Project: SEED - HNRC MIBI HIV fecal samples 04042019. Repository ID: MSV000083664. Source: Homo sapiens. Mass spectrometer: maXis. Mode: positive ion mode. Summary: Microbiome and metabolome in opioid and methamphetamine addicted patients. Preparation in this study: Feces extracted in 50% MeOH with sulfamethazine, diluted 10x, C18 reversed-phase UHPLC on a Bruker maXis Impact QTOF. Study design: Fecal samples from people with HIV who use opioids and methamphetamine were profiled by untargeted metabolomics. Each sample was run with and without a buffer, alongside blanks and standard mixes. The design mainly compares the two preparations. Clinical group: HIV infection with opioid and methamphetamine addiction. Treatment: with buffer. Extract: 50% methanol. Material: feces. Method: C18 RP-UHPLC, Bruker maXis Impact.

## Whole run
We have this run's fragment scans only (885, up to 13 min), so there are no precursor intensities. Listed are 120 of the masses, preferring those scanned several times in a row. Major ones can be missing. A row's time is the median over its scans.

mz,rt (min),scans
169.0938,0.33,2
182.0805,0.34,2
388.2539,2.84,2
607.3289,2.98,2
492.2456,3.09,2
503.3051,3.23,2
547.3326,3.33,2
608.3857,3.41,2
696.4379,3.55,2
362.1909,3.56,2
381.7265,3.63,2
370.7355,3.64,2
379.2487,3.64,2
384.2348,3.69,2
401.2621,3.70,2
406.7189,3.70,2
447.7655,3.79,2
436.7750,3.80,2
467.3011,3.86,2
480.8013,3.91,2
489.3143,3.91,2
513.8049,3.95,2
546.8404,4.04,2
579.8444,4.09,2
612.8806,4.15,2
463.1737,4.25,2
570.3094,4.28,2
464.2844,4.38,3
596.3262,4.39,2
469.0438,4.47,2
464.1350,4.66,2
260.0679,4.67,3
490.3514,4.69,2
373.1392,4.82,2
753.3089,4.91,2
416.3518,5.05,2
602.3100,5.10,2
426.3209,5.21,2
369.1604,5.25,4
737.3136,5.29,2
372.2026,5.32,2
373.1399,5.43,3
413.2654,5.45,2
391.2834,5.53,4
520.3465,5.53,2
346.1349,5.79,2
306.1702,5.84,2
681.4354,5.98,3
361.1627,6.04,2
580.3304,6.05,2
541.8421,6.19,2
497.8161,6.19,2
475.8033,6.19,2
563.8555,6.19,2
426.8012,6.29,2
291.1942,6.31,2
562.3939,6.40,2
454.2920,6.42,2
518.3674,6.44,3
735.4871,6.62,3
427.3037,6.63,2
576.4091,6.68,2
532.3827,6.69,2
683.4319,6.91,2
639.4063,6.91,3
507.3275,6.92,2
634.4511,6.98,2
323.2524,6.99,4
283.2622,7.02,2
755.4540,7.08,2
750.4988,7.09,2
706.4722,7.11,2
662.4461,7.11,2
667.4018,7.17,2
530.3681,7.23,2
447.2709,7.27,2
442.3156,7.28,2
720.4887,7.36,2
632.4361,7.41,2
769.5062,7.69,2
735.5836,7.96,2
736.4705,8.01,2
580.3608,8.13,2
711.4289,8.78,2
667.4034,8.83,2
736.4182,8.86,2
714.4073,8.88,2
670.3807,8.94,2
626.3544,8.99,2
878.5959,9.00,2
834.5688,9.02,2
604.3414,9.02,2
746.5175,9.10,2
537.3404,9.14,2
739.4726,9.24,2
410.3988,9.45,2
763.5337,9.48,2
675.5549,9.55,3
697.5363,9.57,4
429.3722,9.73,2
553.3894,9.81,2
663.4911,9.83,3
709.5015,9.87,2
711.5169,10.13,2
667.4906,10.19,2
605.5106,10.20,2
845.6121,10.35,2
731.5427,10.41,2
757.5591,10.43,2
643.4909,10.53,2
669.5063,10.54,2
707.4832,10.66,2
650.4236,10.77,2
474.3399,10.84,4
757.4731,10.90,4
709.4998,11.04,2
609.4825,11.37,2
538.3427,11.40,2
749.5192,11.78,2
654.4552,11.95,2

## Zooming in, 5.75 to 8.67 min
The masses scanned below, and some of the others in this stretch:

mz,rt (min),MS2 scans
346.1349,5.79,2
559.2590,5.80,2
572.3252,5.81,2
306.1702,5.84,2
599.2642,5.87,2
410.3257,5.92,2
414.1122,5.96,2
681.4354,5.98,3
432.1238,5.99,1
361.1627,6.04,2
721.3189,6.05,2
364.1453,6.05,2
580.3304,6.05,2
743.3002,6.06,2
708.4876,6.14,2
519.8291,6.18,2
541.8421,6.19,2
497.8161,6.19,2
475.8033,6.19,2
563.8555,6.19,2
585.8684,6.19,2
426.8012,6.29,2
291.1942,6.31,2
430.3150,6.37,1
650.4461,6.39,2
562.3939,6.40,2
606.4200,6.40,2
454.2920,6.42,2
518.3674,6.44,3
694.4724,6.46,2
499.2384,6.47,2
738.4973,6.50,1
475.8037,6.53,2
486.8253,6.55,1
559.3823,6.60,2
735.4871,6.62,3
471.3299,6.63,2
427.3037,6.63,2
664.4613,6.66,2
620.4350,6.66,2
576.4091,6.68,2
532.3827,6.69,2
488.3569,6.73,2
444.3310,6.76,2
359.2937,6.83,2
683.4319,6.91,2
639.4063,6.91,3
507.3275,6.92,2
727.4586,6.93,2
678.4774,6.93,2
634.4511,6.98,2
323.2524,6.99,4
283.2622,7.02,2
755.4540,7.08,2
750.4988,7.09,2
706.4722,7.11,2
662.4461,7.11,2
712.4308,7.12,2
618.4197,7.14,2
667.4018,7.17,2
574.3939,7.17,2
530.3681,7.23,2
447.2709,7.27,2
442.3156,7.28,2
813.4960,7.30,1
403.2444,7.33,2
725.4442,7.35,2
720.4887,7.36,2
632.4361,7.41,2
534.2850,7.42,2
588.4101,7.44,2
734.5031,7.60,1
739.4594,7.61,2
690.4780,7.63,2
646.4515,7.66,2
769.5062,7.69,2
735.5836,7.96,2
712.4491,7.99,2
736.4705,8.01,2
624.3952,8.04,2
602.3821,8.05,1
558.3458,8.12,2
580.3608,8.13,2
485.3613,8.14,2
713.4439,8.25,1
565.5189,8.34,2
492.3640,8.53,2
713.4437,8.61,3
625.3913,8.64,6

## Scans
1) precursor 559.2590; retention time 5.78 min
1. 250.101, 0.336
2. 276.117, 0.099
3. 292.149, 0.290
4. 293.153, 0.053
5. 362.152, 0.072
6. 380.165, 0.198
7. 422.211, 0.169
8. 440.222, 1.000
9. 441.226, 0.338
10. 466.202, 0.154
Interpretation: Ion C33H36FN2O5+, likely [M+H]+ of C33H35FN2O5; structure open. Confidence 0.99. Likely class: Pyrroles.
Fragment ions: 292.149 = C20H19FN+ | 276.117 = C19H15FN+ | 250.101 = C17H13FN+

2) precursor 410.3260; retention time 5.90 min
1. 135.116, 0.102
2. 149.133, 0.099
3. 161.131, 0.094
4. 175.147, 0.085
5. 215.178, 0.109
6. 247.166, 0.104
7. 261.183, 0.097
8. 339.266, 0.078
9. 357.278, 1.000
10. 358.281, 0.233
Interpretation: C24H40O4, [M+NH4]+: Deoxycholic acid or an isomer (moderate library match). CC(CCC(=O)O)C1CCC2C3CCC4CC(O)CCC4(C)C3CC(O)C12C Could also be ChenoDeoxyCholic acid (CC(CCC(=O)O)C1CCC2C3C(O)CC4CC(O)CCC4(C)C3CCC12C). Belongs to Steroids and steroid derivatives.
Fragment ions: 357.278 = C24H37O2+ | 339.266 = C24H35O+ | 215.178 = C16H23+ | 175.147 = C13H19+ | 161.131 = C12H17+ | 149.133 = C11H17+ | 135.116 = C10H15+

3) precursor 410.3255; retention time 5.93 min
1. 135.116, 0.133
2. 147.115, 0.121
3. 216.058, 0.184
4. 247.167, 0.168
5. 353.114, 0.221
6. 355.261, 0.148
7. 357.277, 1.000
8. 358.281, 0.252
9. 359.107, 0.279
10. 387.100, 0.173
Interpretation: Ion formula C24H44NO4+; adduct and structure open.

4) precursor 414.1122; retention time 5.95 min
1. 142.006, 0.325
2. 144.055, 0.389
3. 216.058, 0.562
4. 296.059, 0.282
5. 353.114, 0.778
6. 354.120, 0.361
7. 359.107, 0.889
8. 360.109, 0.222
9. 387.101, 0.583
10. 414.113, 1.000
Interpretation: Precursor loses HCN to 387.101. By mass alone: 144.055 C8H6N3+.

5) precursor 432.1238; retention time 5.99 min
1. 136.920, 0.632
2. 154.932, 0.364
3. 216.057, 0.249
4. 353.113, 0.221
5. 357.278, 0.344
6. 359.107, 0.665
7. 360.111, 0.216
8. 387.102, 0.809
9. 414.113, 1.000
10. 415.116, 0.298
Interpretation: Precursor loses H2O to 414.113, CH3NO to 387.102.

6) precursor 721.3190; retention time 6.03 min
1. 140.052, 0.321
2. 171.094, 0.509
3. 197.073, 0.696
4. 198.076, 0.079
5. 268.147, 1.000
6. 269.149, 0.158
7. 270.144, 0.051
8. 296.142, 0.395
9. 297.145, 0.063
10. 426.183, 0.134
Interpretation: [M+H]+ of Ritonavir (C37H48N6O5S2); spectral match. CC(C)c1nc(CN(C)C(=O)NC(C(=O)NC(Cc2ccccc2)CC(O)C(Cc2ccccc2)NC(=O)OCc2cncs2)C(C)C)cs1. Belongs to Carboxylic acids and derivatives.
Fragment ions: 270.144 = C12H20N3O4+ | 268.147 = C13H22N3OS+ (piece *C(NC(=O)N(C)Cc1csc(C(C)C)n1)C(C)C) | 197.073 = C9H13N2OS+ (piece *C(=O)N(C)Cc1csc(C(C)C)n1) | 171.094 = C8H15N2S+ (piece *N(C)Cc1csc(C(C)C)n1) | 140.052 = C7H10NS+ (piece *Cc1csc(C(C)C)n1)

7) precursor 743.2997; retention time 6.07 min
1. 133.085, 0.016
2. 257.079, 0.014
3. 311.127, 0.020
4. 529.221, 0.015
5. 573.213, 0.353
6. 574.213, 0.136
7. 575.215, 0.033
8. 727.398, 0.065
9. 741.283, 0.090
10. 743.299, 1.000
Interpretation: Comes out with scan 6, and the two masses fit one molecule, C37H48N6O5S2, as [M+H]+ there and [M+Na]+ here. [M+Na]+ of C37H48N6O5S2. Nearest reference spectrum Ritonavir, C(Cc1ccccc1)(CC(O)C(Cc1ccccc1)NC(=O)OCc1cncs1)NC(=O)C(NC(=O)N(C)Cc1csc(C(C)C)n1)C(C)C; the fit is partial, so an isomer is as likely. Compound class: Organic acids and derivatives > Carboxylic acids and derivatives.

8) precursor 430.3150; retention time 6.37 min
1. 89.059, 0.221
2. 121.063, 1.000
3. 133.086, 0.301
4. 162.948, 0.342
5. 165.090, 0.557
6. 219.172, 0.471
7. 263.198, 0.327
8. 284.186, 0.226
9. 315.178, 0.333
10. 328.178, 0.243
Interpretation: Ion formula probably C23H44NO6+. Some main peaks are unassigned, so the spectrum may be mixed.

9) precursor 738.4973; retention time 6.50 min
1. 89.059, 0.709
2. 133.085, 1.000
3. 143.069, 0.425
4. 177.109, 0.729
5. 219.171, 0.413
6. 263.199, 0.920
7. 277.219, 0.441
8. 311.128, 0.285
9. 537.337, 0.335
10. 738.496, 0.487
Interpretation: Ion formula probably C37H72NO13+. Confidence 0.56.
Fragment ions: 738.496 = C37H72NO13+ precursor | 311.128 = C19H19O4+ | 263.199 = C17H27O2+ | 143.069 = C7H11O3+ | 133.085 = C6H13O3+ | 89.059 = C4H9O2+

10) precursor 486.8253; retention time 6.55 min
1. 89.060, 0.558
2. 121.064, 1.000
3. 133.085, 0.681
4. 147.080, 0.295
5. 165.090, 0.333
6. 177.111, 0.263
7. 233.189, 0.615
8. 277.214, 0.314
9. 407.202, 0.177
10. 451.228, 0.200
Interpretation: By mass alone: 89.060 C4H9O2+.

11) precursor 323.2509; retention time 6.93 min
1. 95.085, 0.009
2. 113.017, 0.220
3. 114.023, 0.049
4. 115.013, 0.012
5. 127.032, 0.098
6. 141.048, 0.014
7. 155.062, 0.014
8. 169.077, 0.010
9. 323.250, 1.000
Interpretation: Tentative formulas, best first: C19H35N2S+ 0.36.

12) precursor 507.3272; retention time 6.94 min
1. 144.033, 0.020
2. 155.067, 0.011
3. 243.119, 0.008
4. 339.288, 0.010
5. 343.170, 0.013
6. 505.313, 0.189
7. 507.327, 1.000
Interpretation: Ion formula probably C27H48NaO7+. Another ion of the same compound would help confirm this.

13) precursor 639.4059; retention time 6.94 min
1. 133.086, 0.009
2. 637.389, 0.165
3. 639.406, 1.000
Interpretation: Ion formula C33H60NaO10+; adduct and structure open. Another ion of the same compound would help confirm this.

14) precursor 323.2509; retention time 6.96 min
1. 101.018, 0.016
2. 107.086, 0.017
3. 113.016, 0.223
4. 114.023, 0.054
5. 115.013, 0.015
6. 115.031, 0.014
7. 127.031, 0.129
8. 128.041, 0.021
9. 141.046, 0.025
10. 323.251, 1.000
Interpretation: Tentative formulas, best first: C19H35N2S+ 0.20.

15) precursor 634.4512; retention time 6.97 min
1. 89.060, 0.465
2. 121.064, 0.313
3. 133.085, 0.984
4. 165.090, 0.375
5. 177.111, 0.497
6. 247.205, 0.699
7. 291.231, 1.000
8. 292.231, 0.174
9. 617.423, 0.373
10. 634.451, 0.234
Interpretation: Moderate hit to Nonoxynol-9, CCCCCCCCCc1ccc(OCCOCCOCCOCCOCCOCCOCCOCCOCCO)cc1; C33H60O10 as [M+NH4]+. The formula is firmer than the structure. (Benzenoids > Phenol ethers).
Fragment ions: 634.451 = C33H64NO10+ precursor | 617.423 = C33H61O10+ | 291.231 = C19H31O2+ | 247.205 = C17H27O+ | 177.111 = C8H17O4+ | 165.090 = C10H13O2+ | 133.085 = C6H13O3+ | 121.064 = C8H9O+ | 89.060 = C4H9O2+

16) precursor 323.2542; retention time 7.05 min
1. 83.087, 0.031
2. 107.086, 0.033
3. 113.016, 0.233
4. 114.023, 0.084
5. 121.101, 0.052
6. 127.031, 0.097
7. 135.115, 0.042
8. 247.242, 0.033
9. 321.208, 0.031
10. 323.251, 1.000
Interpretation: By mass alone: 121.101 C9H13+.

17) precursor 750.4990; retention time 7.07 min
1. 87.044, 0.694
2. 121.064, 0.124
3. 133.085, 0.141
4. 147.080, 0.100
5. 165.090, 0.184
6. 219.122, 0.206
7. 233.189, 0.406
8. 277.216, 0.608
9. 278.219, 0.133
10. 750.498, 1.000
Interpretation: Tentatively CCCCCCCCc1ccc(OCCOCCOCCOCCOCCOCCOCCOCCOCCOCCOCCOC(C)=O)cc1 or a related isomer (C38H68O13, [M+NH4]+). Confidence 0.51.
Fragment ions: 750.498 = C38H72NO13+ precursor | 277.216 = C18H29O2+ | 233.189 = C16H25O+ | 219.122 = C10H19O5+ | 165.090 = C10H13O2+ | 147.080 = C10H11O+ | 133.085 = C6H13O3+ | 121.064 = C8H9O+ | 87.044 = C4H7O2+

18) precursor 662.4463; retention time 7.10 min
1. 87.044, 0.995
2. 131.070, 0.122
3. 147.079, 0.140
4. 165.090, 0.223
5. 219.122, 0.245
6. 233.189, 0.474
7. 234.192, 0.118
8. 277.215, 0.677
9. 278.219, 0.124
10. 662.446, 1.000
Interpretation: Tentatively CCCCCCCCc1ccc(OCCOCCOCCOCCOCCOCCOCCOCCOCCOC(C)=O)cc1 or a related isomer (C34H60O11, [M+NH4]+). Confidence 0.52.
Chance of each structure for C34H60O11 [M+NH4]+: CCCCCCCCc1ccc(OCCOCCOCCOCCOCCOCCOCCOCCOCCOC(C)=O)cc1, p=22% | CC(=O)OCCOCCOCCOCCOCCOCCOCCOCCOCCOc1ccc(C(C)(C)CC(C)(C)C)cc1 (in silico), p=6% | none of these, p=72%
Fragment ions: 662.446 = C34H64NO11+ precursor | 277.215 = C18H29O2+ | 233.189 = C16H25O+ | 219.122 = C10H19O5+ | 165.090 = C10H13O2+ | 147.079 = C10H11O+ | 131.070 = C6H11O3+ | 87.044 = C4H7O2+

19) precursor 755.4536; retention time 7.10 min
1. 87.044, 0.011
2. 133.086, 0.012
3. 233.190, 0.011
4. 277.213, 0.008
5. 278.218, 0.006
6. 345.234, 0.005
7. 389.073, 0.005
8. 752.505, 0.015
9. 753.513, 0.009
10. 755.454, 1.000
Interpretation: Comes out with scan 17, and the two masses fit one molecule, C38H68O13, as [M+NH4]+ there and [M+Na]+ here. The ion is then C38H68NaO13+.
Fragment ions: 755.454 = C38H68NaO13+ precursor | 277.213 = C16H30NaO2+ | 233.190 = C16H25O+ | 133.086 = C6H13O3+ | 87.044 = C4H7O2+

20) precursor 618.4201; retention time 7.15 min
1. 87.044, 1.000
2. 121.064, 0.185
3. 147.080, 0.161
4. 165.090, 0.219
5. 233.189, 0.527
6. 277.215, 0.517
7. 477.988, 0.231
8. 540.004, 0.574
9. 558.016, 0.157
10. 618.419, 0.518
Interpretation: Tentatively CCCCCCCCc1ccc(OCCOCCOCCOCCOCCOCCOCCOCCOC(C)=O)cc1 or a related isomer (C32H56O10, [M+NH4]+). Confidence 0.51.
Chance of each structure for C32H56O10 [M+NH4]+: CCCCCCCCc1ccc(OCCOCCOCCOCCOCCOCCOCCOCCOC(C)=O)cc1, p=28% | CC(=O)OCCOCCOCCOCCOCCOCCOCCOCCOc1ccc(C(C)(C)CC(C)(C)C)cc1 (in silico), p=11% | none of these, p=61%
Fragment ions: 618.419 = C32H60NO10+ precursor | 277.215 = C18H29O2+ | 233.189 = C16H25O+ | 165.090 = C10H13O2+ | 147.080 = C10H11O+ | 121.064 = C8H9O+ | 87.044 = C4H7O2+

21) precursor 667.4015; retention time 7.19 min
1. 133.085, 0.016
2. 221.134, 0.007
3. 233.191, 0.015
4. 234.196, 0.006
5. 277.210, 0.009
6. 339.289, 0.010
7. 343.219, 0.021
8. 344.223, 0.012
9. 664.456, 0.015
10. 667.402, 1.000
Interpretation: Comes out with scan 18, and together they fit one molecule, C34H60O11, as [M+NH4]+ there and [M+Na]+ here. The ion is then C34H60NaO11+.

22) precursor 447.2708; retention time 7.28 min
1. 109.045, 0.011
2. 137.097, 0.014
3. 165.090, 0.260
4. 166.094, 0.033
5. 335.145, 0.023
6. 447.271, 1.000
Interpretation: Ion formula probably C24H40NaO6+. A better scan would help confirm this. Confidence 0.89.
Fragment ions: 447.271 = C24H40NaO6+ precursor | 335.145 = C16H24NaO6+ | 165.090 = C10H13O2+

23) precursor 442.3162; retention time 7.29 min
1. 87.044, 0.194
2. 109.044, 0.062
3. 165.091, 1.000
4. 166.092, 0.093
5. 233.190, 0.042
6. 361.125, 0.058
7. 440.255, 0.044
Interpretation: Ion formula probably C24H44NO6+. A better scan would help confirm this. Confidence 0.70.
Fragment ions: 233.190 = C16H25O+ | 165.091 = C10H13O2+ | 87.044 = C4H7O2+

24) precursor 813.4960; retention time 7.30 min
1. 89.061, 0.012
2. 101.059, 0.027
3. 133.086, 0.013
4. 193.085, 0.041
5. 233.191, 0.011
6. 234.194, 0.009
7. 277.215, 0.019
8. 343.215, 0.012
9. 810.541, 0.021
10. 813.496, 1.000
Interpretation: By mass alone: 133.086 C6H13O3+, 101.059 C5H9O2+.

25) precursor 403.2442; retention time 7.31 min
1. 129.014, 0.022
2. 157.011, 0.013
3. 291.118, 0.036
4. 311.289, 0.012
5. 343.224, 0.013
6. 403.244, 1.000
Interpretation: Ion C22H36NaO5+, likely [M+Na]+ of C22H36O5; structure open. Confidence 0.74.
Fragment ions: 403.244 = C22H36NaO5+ precursor | 291.118 = C14H20NaO5+ | 157.011 = C4H6NaO5+

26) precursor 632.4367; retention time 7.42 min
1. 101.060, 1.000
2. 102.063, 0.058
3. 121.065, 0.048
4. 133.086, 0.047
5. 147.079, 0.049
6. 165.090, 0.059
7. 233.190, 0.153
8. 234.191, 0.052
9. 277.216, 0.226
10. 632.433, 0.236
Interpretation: Ion C33H62NO10+, likely [M+NH4]+ of C33H58O10; structure open. Confidence 0.99.
Chance of each structure for C33H58O10 [M+NH4]+: CCC(=O)OCCOCCOCCOCCOCCOCCOCCOCCOc1ccc(C(C)(C)CC(C)(C)C)cc1 (in silico), p=8% | CCCCCCCCc1ccc(OCCOCCOCCOCCOCCOCCOCCOCCC(=O)OCC)cc1, p=3% | none of these, p=89%
Fragment ions: 632.433 = C33H62NO10+ precursor | 277.216 = C18H29O2+ | 233.190 = C16H25O+ | 165.090 = C10H13O2+ | 147.079 = C10H11O+ | 133.086 = C6H13O3+ | 121.065 = C8H9O+ | 101.060 = C5H9O2+

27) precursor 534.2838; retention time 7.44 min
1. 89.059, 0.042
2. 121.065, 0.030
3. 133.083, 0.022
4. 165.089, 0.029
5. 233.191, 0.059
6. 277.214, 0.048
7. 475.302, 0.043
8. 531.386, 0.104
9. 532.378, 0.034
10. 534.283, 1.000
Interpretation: Ion formula probably C27H45NNaO6S+. A better scan would help confirm this.

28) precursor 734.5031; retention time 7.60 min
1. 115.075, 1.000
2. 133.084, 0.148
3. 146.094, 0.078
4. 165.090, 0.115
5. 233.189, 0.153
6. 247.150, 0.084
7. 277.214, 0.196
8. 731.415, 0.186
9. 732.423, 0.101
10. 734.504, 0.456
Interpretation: Tentatively CCCCCCCCc1ccc(OCCOCCOCCOCCOCCOCCOCCOCCOCCOCCOC(=O)CCC)cc1 (C38H68O12, [M+NH4]+). Confidence 0.58.
Chance of each structure: CCCCCCCCc1ccc(OCCOCCOCCOCCOCCOCCOCCOCCOCCOCCOC(=O)CCC)cc1 as [M+NH4]+, p=58% | C=COCCOCCOCCOCCOCCOCCOCCOCCOCCOCCOCCOc1ccc(CCCCCCCC)cc1 as [M+NH4]+, p=5% | CCCCCCCCc1ccc(OCCOCCOCCOCCOCCOCCOCCOCCOCCOCCOCCOCCN)cc1 as [M+H]+, p=4% | CCCC(=O)OCCOCCOCCOCCOCCOCCOCCOCCOCCOCCOc1ccc(C(C)(C)CC(C)(C)C)cc1 as [M+NH4]+ (in silico), p=3% | none of these, p=30%
Fragment ions: 734.504 = C38H72NO12+ precursor | 277.214 = C18H29O2+ | 233.189 = C16H25O+ | 165.090 = C10H13O2+ | 115.075 = C6H11O2+

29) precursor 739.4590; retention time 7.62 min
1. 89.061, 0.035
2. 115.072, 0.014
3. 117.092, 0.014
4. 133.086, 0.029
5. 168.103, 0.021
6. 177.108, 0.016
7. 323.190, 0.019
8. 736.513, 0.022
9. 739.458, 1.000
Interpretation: Comes out with scan 28, and the two masses fit one molecule, C38H68O12, as [M+NH4]+ there and [M+Na]+ here. The ion is then C38H68NaO12+.

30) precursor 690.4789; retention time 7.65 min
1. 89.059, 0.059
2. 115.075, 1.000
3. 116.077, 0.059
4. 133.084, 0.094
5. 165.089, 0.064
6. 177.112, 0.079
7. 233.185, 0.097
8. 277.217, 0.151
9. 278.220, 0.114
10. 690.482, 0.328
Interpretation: Tentatively CCCCCCCCc1ccc(OCCOCCOCCOCCOCCOCCOCCOCCOCCOC(=O)CCC)cc1 (C36H64O11, [M+NH4]+). A better scan would help confirm this. Confidence 0.56.
Chance of each structure: CCCCCCCCc1ccc(OCCOCCOCCOCCOCCOCCOCCOCCOCCOC(=O)CCC)cc1 as [M+NH4]+, p=56% | C=COCCOCCOCCOCCOCCOCCOCCOCCOCCOCCOc1ccc(CCCCCCCC)cc1 as [M+NH4]+, p=6% | CCCCCCCCc1ccc(OCCOCCOCCOCCOCCOCCOCCOCCOCCOCCOCCN)cc1 as [M+H]+, p=4% | none of these, p=34%
Fragment ions: 690.482 = C36H68NO11+ precursor | 177.112 = C8H17O4+ | 115.075 = C6H11O2+ | 89.059 = C4H9O2+

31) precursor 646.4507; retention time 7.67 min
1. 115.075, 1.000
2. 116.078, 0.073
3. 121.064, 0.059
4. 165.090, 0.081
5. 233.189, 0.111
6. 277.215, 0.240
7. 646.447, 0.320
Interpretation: Tentatively CCCCCCCCc1ccc(OCCOCCOCCOCCOCCOCCOCCOCCOC(=O)CCC)cc1 (C34H60O10, [M+NH4]+). Confidence 0.68. Likely class: Benzene and substituted derivatives.
Chance of each structure: CCCCCCCCc1ccc(OCCOCCOCCOCCOCCOCCOCCOCCOC(=O)CCC)cc1 as [M+NH4]+, p=68% | CCCCCCCCc1ccc(OCCOCCOCCOCCOCCOCCOCCOCCOCCOCCN)cc1 as [M+H]+, p=5% | C=COCCOCCOCCOCCOCCOCCOCCOCCOCCOc1ccc(CCCCCCCC)cc1 as [M+NH4]+, p=5% | none of these, p=22%
Fragment ions: 646.447 = C34H64NO10+ precursor | 277.215 = C18H29O2+ | 233.189 = C16H25O+ | 165.090 = C10H13O2+ | 121.064 = C8H9O+ | 115.075 = C6H11O2+

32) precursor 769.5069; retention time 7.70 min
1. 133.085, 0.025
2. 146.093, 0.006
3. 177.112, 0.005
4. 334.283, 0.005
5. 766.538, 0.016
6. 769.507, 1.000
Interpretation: Ion C40H74NaO12+, likely [M+Na]+ of C40H74O12; structure open. Confidence 0.83. Likely class: Benzene and substituted derivatives. Another ion of the same compound would help confirm this.
Fragment ions: 769.507 = C40H74NaO12+ precursor | 177.112 = C8H17O4+ | 133.085 = C6H13O3+

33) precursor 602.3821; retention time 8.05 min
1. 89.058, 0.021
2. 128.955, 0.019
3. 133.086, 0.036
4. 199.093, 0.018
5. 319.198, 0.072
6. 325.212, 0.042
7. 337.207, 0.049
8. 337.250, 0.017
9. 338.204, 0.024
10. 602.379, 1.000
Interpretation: By mass alone: 133.086 C6H13O3+, 89.058 C4H9O2+.

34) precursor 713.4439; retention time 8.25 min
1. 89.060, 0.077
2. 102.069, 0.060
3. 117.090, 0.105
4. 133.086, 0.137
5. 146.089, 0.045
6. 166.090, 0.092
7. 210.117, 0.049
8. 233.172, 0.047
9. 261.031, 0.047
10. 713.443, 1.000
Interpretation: Ion formula C36H66NaO12+; adduct and structure open. Another ion of the same compound would help confirm this.

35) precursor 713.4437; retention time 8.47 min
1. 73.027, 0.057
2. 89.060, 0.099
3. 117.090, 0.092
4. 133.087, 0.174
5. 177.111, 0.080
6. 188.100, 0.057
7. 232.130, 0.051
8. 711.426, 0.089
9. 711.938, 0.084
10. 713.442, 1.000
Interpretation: Ion formula probably C36H66NaO12+. Another ion of the same compound would help confirm this.

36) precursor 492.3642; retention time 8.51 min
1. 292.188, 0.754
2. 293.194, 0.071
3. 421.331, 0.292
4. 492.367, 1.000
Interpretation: Ion C27H51NNaO5+, likely [M+Na]+ of C27H51NO5; structure open. Confidence 0.79. Likely class: Carboxylic acids and derivatives.
Fragment ions: 492.367 = C27H51NNaO5+ precursor | 421.331 = C26H45O4+ | 292.188 = C15H27NNaO3+

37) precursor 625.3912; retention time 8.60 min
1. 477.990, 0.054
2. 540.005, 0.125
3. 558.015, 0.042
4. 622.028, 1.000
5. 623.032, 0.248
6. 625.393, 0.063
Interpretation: Ion formula probably C34H57O10+. The call may need more than this one scan. Some main peaks are unassigned, so the spectrum may be mixed.

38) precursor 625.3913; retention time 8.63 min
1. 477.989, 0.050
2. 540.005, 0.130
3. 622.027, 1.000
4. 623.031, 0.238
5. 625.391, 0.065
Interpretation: Ion formula probably C32H58NaO10+. Another ion of the same compound would help confirm this. Some main peaks are unassigned, so the spectrum may be mixed.

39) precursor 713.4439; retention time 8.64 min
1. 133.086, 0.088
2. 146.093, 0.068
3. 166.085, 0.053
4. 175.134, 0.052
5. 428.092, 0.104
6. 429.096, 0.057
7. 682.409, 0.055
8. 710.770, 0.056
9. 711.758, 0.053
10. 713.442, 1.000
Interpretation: Ion formula probably C36H66NaO12+. Another ion of the same compound would help confirm this.

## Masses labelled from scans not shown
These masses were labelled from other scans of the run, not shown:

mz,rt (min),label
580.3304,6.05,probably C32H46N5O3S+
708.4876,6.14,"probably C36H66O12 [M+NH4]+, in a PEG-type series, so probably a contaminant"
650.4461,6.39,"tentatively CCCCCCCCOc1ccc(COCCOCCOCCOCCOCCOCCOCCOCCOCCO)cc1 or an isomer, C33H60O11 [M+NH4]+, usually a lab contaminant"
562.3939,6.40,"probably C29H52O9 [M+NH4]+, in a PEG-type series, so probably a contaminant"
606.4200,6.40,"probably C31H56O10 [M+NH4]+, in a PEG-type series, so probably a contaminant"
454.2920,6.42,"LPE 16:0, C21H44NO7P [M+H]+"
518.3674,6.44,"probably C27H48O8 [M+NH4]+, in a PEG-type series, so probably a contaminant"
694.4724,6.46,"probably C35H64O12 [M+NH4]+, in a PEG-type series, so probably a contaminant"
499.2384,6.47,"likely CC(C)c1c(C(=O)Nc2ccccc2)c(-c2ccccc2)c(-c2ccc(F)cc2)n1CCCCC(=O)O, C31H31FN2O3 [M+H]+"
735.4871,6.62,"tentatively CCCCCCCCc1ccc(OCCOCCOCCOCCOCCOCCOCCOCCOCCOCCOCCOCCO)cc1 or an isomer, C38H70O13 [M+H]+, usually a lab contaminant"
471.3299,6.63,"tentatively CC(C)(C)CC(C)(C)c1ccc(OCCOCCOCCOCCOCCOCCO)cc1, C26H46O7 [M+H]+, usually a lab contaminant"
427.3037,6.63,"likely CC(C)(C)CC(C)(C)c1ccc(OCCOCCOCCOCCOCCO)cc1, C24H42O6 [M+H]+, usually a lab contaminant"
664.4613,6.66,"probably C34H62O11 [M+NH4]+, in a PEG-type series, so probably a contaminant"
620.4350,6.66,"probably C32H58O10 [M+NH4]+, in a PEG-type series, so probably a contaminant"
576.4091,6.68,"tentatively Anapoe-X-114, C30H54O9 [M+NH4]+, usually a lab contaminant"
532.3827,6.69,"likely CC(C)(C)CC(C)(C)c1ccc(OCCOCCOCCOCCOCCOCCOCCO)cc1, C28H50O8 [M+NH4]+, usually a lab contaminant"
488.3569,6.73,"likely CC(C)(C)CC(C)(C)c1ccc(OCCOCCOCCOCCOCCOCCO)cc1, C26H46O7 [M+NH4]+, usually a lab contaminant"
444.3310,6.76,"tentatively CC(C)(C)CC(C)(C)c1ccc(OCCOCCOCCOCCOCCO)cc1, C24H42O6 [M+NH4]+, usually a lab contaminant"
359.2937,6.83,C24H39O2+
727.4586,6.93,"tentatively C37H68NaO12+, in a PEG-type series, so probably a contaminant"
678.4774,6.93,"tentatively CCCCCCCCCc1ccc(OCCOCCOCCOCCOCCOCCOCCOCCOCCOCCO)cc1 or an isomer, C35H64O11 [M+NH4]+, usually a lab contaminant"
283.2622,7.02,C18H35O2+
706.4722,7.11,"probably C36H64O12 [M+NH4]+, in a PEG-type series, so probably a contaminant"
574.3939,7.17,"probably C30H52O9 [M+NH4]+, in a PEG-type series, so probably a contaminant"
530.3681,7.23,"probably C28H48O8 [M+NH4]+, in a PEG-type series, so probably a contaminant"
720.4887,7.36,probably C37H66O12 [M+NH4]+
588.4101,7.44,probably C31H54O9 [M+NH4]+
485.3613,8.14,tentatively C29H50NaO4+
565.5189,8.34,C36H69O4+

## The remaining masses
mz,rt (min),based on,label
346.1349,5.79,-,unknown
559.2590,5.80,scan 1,probably C33H35FN2O5 [M+H]+
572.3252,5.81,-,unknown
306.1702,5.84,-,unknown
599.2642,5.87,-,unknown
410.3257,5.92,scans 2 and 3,"tentatively Deoxycholic acid or an isomer, C24H40O4 [M+NH4]+"
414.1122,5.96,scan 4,unknown
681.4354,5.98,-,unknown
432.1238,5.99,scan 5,unknown
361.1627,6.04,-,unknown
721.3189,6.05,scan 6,"putatively Ritonavir, C37H48N6O5S2 [M+H]+"
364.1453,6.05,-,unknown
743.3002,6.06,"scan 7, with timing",probably [M+Na]+ of the molecule that gives 721.3189 (putatively Ritonavir)
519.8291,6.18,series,"probably an ethoxylated polymer, in a series 44.026 Da apart in neutral mass"
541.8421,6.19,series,"probably an ethoxylated polymer, in a series 44.026 Da apart in neutral mass"
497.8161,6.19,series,"probably an ethoxylated polymer, in a series 44.026 Da apart in neutral mass"
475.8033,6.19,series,"probably an ethoxylated polymer, in a series 44.026 Da apart in neutral mass"
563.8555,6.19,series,"probably an ethoxylated polymer, in a series 44.026 Da apart in neutral mass"
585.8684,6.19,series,"probably an ethoxylated polymer, in a series 44.026 Da apart in neutral mass"
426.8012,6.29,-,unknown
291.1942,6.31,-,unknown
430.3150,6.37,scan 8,tentatively C23H44NO6+ (the spectrum may be mixed)
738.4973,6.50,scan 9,"tentatively C37H72NO13+, in a PEG-type series, so probably a contaminant"
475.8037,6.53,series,"probably an ethoxylated polymer, in a series 44.026 Da apart in neutral mass"
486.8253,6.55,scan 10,unknown
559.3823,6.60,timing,"probably [M+H]+ of the molecule that gives 576.4091 (tentatively Anapoe-X-114), usually a lab contaminant"
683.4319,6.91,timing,"probably [M+Na]+ of the molecule that gives 678.4774 (C35H64O11), usually a lab contaminant"
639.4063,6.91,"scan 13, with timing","probably [M+Na]+ of the molecule that gives 634.4511 (tentatively Nonoxynol-9 or an isomer), usually a lab contaminant"
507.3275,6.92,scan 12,"tentatively C27H48NaO7+, in a PEG-type series, so probably a contaminant"
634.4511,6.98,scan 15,"tentatively Nonoxynol-9 or an isomer, C33H60O10 [M+NH4]+, usually a lab contaminant"
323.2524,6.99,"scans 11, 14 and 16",unknown
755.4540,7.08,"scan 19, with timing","probably [M+Na]+ of the molecule that gives 750.4988 (C38H68O13), usually a lab contaminant"
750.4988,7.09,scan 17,"tentatively CCCCCCCCc1ccc(OCCOCCOCCOCCOCCOCCOCCOCCOCCOCCOCCOC(C)=O)cc1 or an isomer, C38H68O13 [M+NH4]+, usually a lab contaminant"
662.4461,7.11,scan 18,"tentatively CCCCCCCCc1ccc(OCCOCCOCCOCCOCCOCCOCCOCCOCCOC(C)=O)cc1 or an isomer, C34H60O11 [M+NH4]+, usually a lab contaminant"
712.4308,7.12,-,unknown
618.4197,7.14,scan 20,"tentatively CCCCCCCCc1ccc(OCCOCCOCCOCCOCCOCCOCCOCCOC(C)=O)cc1 or an isomer, C32H56O10 [M+NH4]+, usually a lab contaminant"
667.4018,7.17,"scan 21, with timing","probably [M+Na]+ of the molecule that gives 662.4461 (C34H60O11), usually a lab contaminant"
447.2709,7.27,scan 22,tentatively C24H40NaO6+
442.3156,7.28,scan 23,tentatively C24H44NO6+
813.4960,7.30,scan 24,unknown
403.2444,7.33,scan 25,probably C22H36O5 [M+Na]+
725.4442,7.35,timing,probably [M+Na]+ of the molecule that gives 720.4887 (C37H66O12)
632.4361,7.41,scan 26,probably C33H58O10 [M+NH4]+
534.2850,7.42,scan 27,tentatively C27H45NNaO6S+
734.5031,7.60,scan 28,"tentatively CCCCCCCCc1ccc(OCCOCCOCCOCCOCCOCCOCCOCCOCCOCCOC(=O)CCC)cc1, C38H68O12 [M+NH4]+, usually a lab contaminant"
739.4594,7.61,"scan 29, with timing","probably [M+Na]+ of the molecule that gives 734.5031 (C38H68O12), usually a lab contaminant"
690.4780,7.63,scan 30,"tentatively CCCCCCCCc1ccc(OCCOCCOCCOCCOCCOCCOCCOCCOCCOC(=O)CCC)cc1, C36H64O11 [M+NH4]+, usually a lab contaminant"
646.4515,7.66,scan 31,"tentatively CCCCCCCCc1ccc(OCCOCCOCCOCCOCCOCCOCCOCCOC(=O)CCC)cc1, C34H60O10 [M+NH4]+, usually a lab contaminant"
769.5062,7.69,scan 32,probably C40H74O12 [M+Na]+
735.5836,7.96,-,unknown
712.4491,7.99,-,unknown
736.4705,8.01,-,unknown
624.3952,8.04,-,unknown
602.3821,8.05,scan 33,unknown
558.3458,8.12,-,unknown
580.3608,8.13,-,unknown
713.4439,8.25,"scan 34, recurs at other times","probably C36H66NaO12+ (perhaps background, or a peak's tail)"
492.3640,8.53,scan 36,probably C27H51NO5 [M+Na]+
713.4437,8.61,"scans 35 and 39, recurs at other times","tentatively C36H66NaO12+ (perhaps background, or a peak's tail)"
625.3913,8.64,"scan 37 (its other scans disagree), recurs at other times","tentatively C34H57O10+ (the spectrum may be mixed) (perhaps background, or a peak's tail)"

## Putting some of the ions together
- At 6.05 min, 2 masses probably come from one molecule, putatively Ritonavir (C37H48N6O5S2): 721.3189 [M+H]+ and 743.3002 [M+Na]+.
- At 6.68 min, 2 masses probably come from one molecule, tentatively Anapoe-X-114 (C30H54O9), usually a lab contaminant: 576.4091 [M+NH4]+ and 559.3823 [M+H]+.
- At 6.93 min, 2 masses probably come from one molecule, tentatively CCCCCCCCCc1ccc(OCCOCCOCCOCCOCCOCCOCCOCCOCCOCCO)cc1 or an isomer (C35H64O11), usually a lab contaminant: 678.4774 [M+NH4]+ and 683.4319 [M+Na]+.
- At 6.98 min, 2 masses probably come from one molecule, tentatively Nonoxynol-9 or an isomer (C33H60O10), usually a lab contaminant: 634.4511 [M+NH4]+ and 639.4063 [M+Na]+.
- At 7.09 min, 2 masses probably come from one molecule, tentatively CCCCCCCCc1ccc(OCCOCCOCCOCCOCCOCCOCCOCCOCCOCCOCCOC(C)=O)cc1 or an isomer (C38H68O13), usually a lab contaminant: 750.4988 [M+NH4]+ and 755.4540 [M+Na]+.
- At 7.11 min, 2 masses probably come from one molecule, tentatively CCCCCCCCc1ccc(OCCOCCOCCOCCOCCOCCOCCOCCOCCOC(C)=O)cc1 or an isomer (C34H60O11), usually a lab contaminant: 662.4461 [M+NH4]+ and 667.4018 [M+Na]+.
- At 7.36 min, 2 masses probably come from one molecule, C37H66O12: 720.4887 [M+NH4]+ and 725.4442 [M+Na]+.
- At 7.60 min, 2 masses probably come from one molecule, tentatively CCCCCCCCc1ccc(OCCOCCOCCOCCOCCOCCOCCOCCOCCOCCOC(=O)CCC)cc1 (C38H68O12), usually a lab contaminant: 734.5031 [M+NH4]+ and 739.4594 [M+Na]+.